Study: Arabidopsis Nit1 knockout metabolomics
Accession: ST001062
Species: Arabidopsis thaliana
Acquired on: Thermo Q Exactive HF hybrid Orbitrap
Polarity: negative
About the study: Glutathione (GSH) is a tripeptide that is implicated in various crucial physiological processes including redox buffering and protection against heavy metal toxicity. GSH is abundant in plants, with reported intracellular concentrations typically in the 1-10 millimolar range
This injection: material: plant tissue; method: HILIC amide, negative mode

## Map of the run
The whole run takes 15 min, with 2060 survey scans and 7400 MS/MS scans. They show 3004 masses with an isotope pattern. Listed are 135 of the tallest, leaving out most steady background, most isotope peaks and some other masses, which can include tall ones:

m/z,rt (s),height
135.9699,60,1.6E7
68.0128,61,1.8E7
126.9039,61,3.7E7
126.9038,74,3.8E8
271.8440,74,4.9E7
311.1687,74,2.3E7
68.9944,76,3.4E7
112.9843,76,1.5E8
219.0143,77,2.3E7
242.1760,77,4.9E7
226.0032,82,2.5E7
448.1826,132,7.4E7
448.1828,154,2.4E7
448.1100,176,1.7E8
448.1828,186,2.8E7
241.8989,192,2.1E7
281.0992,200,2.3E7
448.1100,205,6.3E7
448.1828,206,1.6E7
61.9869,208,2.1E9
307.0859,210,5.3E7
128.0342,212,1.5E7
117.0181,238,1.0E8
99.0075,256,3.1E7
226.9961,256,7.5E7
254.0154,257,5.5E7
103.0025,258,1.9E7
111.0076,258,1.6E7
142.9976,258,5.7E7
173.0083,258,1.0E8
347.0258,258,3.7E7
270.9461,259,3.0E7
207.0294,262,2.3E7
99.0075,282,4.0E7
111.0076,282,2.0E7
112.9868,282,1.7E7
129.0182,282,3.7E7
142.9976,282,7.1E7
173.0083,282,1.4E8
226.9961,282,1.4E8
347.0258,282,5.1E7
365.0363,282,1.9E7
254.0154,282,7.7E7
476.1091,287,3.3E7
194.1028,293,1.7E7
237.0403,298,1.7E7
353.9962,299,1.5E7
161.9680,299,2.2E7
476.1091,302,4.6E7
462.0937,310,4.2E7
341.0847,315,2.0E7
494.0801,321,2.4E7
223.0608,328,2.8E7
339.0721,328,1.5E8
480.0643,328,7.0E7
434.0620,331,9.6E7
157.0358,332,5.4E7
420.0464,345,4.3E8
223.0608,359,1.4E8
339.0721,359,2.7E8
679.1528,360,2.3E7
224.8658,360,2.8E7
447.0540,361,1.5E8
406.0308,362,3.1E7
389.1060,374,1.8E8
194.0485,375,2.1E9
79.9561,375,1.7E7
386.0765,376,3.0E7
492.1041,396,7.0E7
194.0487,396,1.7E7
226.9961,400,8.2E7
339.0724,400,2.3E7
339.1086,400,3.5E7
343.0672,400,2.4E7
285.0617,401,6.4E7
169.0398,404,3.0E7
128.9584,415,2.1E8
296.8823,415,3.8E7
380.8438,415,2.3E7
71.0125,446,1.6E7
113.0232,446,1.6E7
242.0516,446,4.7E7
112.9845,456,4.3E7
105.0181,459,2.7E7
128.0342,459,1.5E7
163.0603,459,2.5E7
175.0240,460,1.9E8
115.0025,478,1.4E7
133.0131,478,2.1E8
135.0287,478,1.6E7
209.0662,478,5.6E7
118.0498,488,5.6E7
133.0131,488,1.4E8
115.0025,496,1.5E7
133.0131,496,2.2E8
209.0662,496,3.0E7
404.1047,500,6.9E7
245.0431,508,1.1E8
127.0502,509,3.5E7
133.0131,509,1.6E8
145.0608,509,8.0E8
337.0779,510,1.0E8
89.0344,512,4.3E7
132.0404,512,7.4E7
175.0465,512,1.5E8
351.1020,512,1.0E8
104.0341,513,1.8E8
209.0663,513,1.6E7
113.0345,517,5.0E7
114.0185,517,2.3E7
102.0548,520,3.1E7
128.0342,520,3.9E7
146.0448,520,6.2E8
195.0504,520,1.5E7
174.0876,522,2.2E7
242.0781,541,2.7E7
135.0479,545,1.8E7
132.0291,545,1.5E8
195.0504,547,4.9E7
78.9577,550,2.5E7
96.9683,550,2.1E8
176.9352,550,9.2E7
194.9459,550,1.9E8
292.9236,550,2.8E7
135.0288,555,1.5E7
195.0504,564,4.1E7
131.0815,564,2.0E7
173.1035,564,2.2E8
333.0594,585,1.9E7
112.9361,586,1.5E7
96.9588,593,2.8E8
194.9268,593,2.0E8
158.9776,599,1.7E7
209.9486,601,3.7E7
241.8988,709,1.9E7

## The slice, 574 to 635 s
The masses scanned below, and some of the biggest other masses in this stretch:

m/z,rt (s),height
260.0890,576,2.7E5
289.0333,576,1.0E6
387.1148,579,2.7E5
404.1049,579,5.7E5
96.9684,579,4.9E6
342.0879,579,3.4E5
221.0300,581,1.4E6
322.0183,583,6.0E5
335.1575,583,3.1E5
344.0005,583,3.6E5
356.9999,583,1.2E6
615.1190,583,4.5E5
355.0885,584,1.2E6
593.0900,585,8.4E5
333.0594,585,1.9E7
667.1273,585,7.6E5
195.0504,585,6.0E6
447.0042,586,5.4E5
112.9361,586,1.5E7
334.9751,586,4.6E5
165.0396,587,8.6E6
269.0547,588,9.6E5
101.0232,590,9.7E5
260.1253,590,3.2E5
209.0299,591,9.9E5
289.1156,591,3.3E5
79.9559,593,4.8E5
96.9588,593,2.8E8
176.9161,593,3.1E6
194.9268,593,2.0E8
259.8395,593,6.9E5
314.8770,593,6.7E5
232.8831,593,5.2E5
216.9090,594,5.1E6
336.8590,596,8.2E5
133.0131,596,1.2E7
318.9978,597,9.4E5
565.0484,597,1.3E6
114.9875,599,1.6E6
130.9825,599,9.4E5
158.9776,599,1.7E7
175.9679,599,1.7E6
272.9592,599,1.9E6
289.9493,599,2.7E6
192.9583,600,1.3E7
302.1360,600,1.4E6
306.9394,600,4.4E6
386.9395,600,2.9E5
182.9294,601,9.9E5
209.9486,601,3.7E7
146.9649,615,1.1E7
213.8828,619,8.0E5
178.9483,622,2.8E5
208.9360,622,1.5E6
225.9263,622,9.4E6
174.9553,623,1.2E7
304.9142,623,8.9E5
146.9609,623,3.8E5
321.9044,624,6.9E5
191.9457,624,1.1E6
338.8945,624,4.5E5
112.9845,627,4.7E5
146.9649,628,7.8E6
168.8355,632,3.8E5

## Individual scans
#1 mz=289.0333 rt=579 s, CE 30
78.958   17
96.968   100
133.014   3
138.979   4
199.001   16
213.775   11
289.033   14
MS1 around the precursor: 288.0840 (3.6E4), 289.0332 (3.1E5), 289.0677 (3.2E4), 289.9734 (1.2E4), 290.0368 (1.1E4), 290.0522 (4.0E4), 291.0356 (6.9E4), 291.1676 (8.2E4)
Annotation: Tentatively Sedoheptulose 7-phosphate, O=C(CO)C(O)C(O)C(O)C(O)COP(=O)(O)O (C7H15O10P, [M-H]-). Estimated probability 0.54.
Peak formulas, by exact mass: 289.033 C7H14O10P- precursor | 199.001 C4H8O7P- | 96.968 H2O4P- | 78.958 O3P-
Chance of each structure for C7H15O10P [M-H]-: 0.54 Sedoheptulose 7-phosphate, O=C(CO)C(O)C(O)C(O)C(O)COP(=O)(O)O | 0.05 O=P(O)(O)OCC1OC(O)(CO)C(O)C(O)C1O | 0.41 something else

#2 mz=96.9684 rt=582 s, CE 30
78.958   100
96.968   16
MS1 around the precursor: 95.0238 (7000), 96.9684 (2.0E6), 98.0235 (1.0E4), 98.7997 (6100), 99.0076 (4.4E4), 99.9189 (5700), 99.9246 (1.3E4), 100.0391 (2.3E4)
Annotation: Ion formula probably H2O4P-. May be an in-source fragment. Estimated probability 0.89.
Peak formulas, by exact mass: 96.968 H2O4P- precursor | 78.958 O3P-

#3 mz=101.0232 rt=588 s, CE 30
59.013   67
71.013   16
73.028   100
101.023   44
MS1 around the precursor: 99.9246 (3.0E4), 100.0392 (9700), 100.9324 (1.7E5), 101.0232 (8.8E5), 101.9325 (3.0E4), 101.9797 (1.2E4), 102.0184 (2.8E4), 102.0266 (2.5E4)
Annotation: Ion formula C4H5O3-; adduct and structure open. Estimated probability 0.91.
Peak formulas, by exact mass: 101.023 C4H5O3- precursor | 73.028 C3H5O2- | 71.013 C3H3O2- | 59.013 C2H3O2-

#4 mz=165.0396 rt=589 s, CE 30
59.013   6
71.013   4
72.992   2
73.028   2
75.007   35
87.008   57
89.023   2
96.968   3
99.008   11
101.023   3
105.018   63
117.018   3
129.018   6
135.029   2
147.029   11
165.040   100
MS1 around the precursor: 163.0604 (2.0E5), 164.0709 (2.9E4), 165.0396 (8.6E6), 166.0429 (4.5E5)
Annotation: Ion formula C5H9O6-; adduct and structure open. Estimated probability 1.00.
Peak formulas, by exact mass: 165.040 C5H9O6- precursor | 147.029 C5H7O5- | 129.018 C5H5O4- | 117.018 C4H5O4- | 105.018 C3H5O4- | 101.023 C4H5O3- | 99.008 C4H3O3- | 87.008 C3H3O3- | 75.007 C2H3O3- | 71.013 C3H3O2- | 59.013 C2H3O2-

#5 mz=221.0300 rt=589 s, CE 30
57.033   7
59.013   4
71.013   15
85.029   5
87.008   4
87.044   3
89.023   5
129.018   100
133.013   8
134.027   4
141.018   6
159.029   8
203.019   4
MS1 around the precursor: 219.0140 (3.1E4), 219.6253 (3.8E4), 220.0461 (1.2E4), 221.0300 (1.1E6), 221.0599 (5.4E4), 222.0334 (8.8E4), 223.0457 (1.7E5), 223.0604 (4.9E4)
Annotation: Ion formula C7H9O8-; adduct and structure open. Estimated probability 1.00.
Peak formulas, by exact mass: 159.029 C6H7O5- | 141.018 C6H5O4- | 133.013 C4H5O5- | 129.018 C5H5O4- | 89.023 C3H5O3- | 85.029 C4H5O2- | 71.013 C3H3O2- | 57.033 C3H5O-

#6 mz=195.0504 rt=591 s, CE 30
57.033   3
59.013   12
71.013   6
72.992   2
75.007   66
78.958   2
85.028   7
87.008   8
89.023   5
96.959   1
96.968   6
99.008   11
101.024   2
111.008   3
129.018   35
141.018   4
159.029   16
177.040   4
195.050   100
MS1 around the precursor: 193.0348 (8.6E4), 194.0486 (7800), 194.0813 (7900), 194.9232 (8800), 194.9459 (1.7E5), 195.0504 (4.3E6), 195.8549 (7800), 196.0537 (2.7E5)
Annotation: Formula C6H12O7, ion [M-H]-. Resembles Gluconic acid (O=C(O)C(O)C(O)C(O)C(O)CO) but not peak for peak; possibly an isomer. A positional isomer or stereoisomer could give the same spectrum.
Peak formulas, by exact mass: 195.050 C6H11O7- precursor | 177.040 C6H9O6- | 159.029 C6H7O5- | 141.018 C6H5O4- | 129.018 C5H5O4- | 111.008 C5H3O3- | 101.024 C4H5O3- | 99.008 C4H3O3- | 89.023 C3H5O3- | 87.008 C3H3O3- | 85.028 C4H5O2- | 75.007 C2H3O3- | 72.992 C2HO3- | 71.013 C3H3O2- | 59.013 C2H3O2- | 57.033 C3H5O-

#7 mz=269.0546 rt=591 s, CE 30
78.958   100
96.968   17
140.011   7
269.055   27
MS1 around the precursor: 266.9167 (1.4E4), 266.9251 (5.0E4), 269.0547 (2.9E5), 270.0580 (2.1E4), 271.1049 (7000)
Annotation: C7H14N2O7P-; most likely C7H15N2O7P as [M-H]-. No structure assigned. Estimated probability 0.99.
Peak formulas, by exact mass: 140.011 C2H7NO4P- | 96.968 H2O4P- | 78.958 O3P-
Chance of each structure for C7H15N2O7P [M-H]-: 0.18 NC(CCC(=O)NCCOP(=O)(O)O)C(=O)O (in silico) | 0.82 something else

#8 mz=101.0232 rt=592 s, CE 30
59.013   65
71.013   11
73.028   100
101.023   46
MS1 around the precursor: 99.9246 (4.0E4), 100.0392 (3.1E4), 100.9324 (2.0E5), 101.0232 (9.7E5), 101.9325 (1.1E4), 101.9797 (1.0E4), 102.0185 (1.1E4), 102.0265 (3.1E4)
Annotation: Ion formula C4H5O3-; adduct and structure open. Estimated probability 0.91.
Peak formulas, by exact mass: 101.023 C4H5O3- precursor | 73.028 C3H5O2- | 71.013 C3H3O2- | 59.013 C2H3O2-

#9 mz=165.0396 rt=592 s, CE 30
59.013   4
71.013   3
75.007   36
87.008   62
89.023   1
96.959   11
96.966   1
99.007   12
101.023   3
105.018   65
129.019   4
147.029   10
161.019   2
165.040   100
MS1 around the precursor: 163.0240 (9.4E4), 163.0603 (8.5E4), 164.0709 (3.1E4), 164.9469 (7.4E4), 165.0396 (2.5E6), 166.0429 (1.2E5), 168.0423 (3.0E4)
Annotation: Ion formula C5H9O6-; adduct and structure open. Estimated probability 1.00.
Peak formulas, by exact mass: 165.040 C5H9O6- precursor | 147.029 C5H7O5- | 129.019 C5H5O4- | 105.018 C3H5O4- | 101.023 C4H5O3- | 99.007 C4H3O3- | 87.008 C3H3O3- | 75.007 C2H3O3- | 71.013 C3H3O2- | 59.013 C2H3O2-

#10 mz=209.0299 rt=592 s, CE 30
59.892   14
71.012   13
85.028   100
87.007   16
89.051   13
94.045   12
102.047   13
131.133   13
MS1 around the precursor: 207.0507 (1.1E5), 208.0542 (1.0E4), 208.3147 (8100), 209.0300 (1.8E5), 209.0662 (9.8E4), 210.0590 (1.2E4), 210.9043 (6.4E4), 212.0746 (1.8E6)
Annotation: Ion formula C6H9O8-; adduct and structure open. Estimated probability 0.99.
Peak formulas, by exact mass: 87.007 C3H3O3- | 85.028 C4H5O2- | 71.012 C3H3O2-

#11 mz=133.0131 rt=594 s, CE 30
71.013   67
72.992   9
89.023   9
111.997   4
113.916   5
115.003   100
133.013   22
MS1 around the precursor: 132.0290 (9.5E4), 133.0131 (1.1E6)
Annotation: Ion formula C4H5O5-; adduct and structure open. Estimated probability 0.92.
Peak formulas, by exact mass: 133.013 C4H5O5- precursor | 115.003 C4H3O4- | 89.023 C3H5O3- | 72.992 C2HO3- | 71.013 C3H3O2-

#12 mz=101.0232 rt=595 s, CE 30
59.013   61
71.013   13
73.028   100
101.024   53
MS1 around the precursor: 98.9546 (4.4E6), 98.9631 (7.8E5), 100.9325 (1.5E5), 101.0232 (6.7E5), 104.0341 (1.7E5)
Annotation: Ion formula C4H5O3-; adduct and structure open. Estimated probability 0.91.
Peak formulas, by exact mass: 101.024 C4H5O3- precursor | 73.028 C3H5O2- | 71.013 C3H3O2- | 59.013 C2H3O2-

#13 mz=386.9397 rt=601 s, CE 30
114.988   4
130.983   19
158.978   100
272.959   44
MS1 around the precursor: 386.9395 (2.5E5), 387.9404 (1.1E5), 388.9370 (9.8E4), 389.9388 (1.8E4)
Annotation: Likely inorganic or metal-containing ion. Estimated probability 0.80.

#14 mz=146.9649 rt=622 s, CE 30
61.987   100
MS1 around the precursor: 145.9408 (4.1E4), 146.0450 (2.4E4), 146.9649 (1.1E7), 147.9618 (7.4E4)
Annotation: Likely inorganic or metal-containing ion. A better scan would help confirm this. Estimated probability 0.78.

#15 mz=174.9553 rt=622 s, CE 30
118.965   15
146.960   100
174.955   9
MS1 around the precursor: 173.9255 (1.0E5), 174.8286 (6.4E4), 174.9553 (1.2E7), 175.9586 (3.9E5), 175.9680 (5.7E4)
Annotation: Likely inorganic or metal-containing ion. A better scan would help confirm this. Estimated probability 0.78.

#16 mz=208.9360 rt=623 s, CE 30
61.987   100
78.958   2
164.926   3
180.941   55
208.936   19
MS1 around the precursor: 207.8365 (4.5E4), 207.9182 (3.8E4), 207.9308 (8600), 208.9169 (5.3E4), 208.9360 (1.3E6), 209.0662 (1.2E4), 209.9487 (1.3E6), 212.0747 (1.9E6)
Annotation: Likely inorganic or metal-containing ion. Estimated probability 0.80.

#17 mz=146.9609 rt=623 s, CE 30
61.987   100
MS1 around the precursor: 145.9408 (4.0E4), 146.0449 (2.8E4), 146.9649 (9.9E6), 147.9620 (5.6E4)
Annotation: Likely inorganic or metal-containing ion. A better scan would help confirm this. Estimated probability 0.78. The spectrum may be mixed.

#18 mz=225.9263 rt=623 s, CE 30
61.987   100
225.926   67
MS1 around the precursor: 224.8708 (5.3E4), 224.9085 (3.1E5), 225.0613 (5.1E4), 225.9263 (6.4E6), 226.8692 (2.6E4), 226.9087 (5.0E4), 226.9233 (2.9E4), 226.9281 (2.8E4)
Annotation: Likely inorganic or metal-containing ion. A better scan would help confirm this. Estimated probability 0.78.

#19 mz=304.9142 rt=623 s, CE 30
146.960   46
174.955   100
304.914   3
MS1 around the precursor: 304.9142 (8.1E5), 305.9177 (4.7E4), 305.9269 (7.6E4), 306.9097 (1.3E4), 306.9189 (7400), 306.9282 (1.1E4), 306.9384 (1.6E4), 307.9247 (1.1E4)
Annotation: Likely inorganic or metal-containing ion. A better scan would help confirm this. Estimated probability 0.78.

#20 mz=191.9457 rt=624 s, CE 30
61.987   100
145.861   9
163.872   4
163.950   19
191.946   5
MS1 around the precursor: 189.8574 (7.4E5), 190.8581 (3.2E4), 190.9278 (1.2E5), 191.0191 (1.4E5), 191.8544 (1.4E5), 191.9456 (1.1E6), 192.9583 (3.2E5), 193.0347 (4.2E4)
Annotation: Likely inorganic or metal-containing ion. Estimated probability 0.80.

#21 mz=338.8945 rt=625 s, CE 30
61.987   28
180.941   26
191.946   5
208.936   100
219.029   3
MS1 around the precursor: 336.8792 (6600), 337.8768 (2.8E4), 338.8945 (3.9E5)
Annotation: Likely inorganic or metal-containing ion. Estimated probability 0.80.

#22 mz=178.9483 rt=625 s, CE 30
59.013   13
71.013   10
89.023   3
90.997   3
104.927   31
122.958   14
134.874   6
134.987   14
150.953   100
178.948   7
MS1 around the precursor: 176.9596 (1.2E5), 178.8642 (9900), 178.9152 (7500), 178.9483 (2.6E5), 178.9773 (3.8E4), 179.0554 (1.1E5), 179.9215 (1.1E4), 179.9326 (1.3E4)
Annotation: Likely inorganic or metal-containing ion. Estimated probability 0.80.

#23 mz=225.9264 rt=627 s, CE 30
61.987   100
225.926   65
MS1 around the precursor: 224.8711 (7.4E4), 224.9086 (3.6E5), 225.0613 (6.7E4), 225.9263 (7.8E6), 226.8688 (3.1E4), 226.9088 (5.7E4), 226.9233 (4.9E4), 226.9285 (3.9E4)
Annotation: Likely inorganic or metal-containing ion. A better scan would help confirm this. Estimated probability 0.78.

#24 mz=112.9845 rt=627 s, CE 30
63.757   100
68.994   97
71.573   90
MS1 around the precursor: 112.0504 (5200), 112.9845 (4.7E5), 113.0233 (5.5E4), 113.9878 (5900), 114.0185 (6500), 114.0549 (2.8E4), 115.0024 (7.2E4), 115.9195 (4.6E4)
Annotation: Ion formula probably C2F3O2-. A better scan would help confirm this. Some main peaks are unassigned, so the spectrum may be mixed.

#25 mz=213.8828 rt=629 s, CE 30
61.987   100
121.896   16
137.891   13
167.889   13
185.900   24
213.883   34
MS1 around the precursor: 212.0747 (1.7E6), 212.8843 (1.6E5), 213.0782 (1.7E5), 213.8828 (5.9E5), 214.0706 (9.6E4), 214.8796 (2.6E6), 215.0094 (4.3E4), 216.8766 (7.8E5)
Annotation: Likely inorganic or metal-containing ion. Estimated probability 0.80.

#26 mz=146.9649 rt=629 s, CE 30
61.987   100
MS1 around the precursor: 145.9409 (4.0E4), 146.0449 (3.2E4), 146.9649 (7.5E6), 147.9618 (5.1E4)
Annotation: Likely inorganic or metal-containing ion. A better scan would help confirm this. Estimated probability 0.78.

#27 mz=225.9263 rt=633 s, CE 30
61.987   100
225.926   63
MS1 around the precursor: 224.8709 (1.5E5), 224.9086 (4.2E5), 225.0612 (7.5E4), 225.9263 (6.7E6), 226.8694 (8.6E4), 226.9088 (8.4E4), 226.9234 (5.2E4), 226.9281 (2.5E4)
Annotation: Likely inorganic or metal-containing ion. A better scan would help confirm this. Estimated probability 0.78.

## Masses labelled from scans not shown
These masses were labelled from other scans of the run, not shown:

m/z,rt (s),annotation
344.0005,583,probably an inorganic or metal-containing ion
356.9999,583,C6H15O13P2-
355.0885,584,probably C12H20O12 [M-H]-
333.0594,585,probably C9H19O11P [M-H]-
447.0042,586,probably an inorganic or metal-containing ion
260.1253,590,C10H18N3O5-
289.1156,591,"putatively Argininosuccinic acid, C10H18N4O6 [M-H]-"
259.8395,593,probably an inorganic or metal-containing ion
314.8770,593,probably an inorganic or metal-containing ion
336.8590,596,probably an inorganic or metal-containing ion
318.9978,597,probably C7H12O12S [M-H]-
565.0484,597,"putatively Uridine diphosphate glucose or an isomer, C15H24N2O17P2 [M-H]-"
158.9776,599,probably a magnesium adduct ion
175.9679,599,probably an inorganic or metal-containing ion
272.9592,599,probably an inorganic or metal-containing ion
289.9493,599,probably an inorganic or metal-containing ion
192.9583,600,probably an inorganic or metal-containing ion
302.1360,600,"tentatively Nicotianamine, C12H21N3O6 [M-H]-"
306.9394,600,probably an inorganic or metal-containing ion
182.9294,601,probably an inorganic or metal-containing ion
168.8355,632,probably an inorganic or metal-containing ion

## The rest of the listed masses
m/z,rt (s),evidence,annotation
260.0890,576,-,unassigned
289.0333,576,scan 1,"tentatively Sedoheptulose 7-phosphate, C7H15O10P [M-H]-"
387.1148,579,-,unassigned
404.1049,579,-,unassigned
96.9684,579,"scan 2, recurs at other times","tentatively H2O4P- (perhaps background, or a peak's tail)"
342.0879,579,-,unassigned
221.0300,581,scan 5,C7H9O8-
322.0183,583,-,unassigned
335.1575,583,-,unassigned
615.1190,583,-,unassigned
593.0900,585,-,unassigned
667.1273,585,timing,probably [2M-H]- of the molecule that gives 333.0594 (C9H19O11P)
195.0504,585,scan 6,"tentatively Gluconic acid or an isomer, C6H12O7 [M-H]-"
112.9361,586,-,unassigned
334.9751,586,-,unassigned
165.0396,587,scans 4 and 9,C5H9O6-
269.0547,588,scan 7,probably C7H15N2O7P [M-H]-
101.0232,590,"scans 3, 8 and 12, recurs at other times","C4H5O3- (perhaps background, or a peak's tail)"
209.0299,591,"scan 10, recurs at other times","C6H9O8- (perhaps background, or a peak's tail)"
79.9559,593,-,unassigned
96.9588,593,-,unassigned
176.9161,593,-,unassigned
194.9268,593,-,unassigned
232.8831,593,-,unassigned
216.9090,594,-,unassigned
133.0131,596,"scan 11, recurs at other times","C4H5O5- (perhaps background, or a peak's tail)"
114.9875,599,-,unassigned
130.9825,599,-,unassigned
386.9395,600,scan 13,probably an inorganic or metal-containing ion
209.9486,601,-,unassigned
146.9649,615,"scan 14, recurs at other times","probably an inorganic or metal-containing ion (perhaps background, or a peak's tail)"
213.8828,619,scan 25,probably an inorganic or metal-containing ion
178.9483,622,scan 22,probably an inorganic or metal-containing ion
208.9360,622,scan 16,probably an inorganic or metal-containing ion
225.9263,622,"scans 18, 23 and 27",probably an inorganic or metal-containing ion
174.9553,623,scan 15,probably an inorganic or metal-containing ion
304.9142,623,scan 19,probably an inorganic or metal-containing ion
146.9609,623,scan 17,probably an inorganic or metal-containing ion
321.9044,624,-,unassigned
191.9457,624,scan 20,probably an inorganic or metal-containing ion
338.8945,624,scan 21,probably an inorganic or metal-containing ion
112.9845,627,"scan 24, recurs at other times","tentatively C2F3O2- (the spectrum may be mixed) (perhaps background, or a peak's tail)"
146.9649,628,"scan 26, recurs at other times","probably an inorganic or metal-containing ion (perhaps background, or a peak's tail)"

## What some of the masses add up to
- At 585 s, 2 masses probably come from one molecule, C9H19O11P: 333.0594 [M-H]- and 667.1273 [2M-H]-.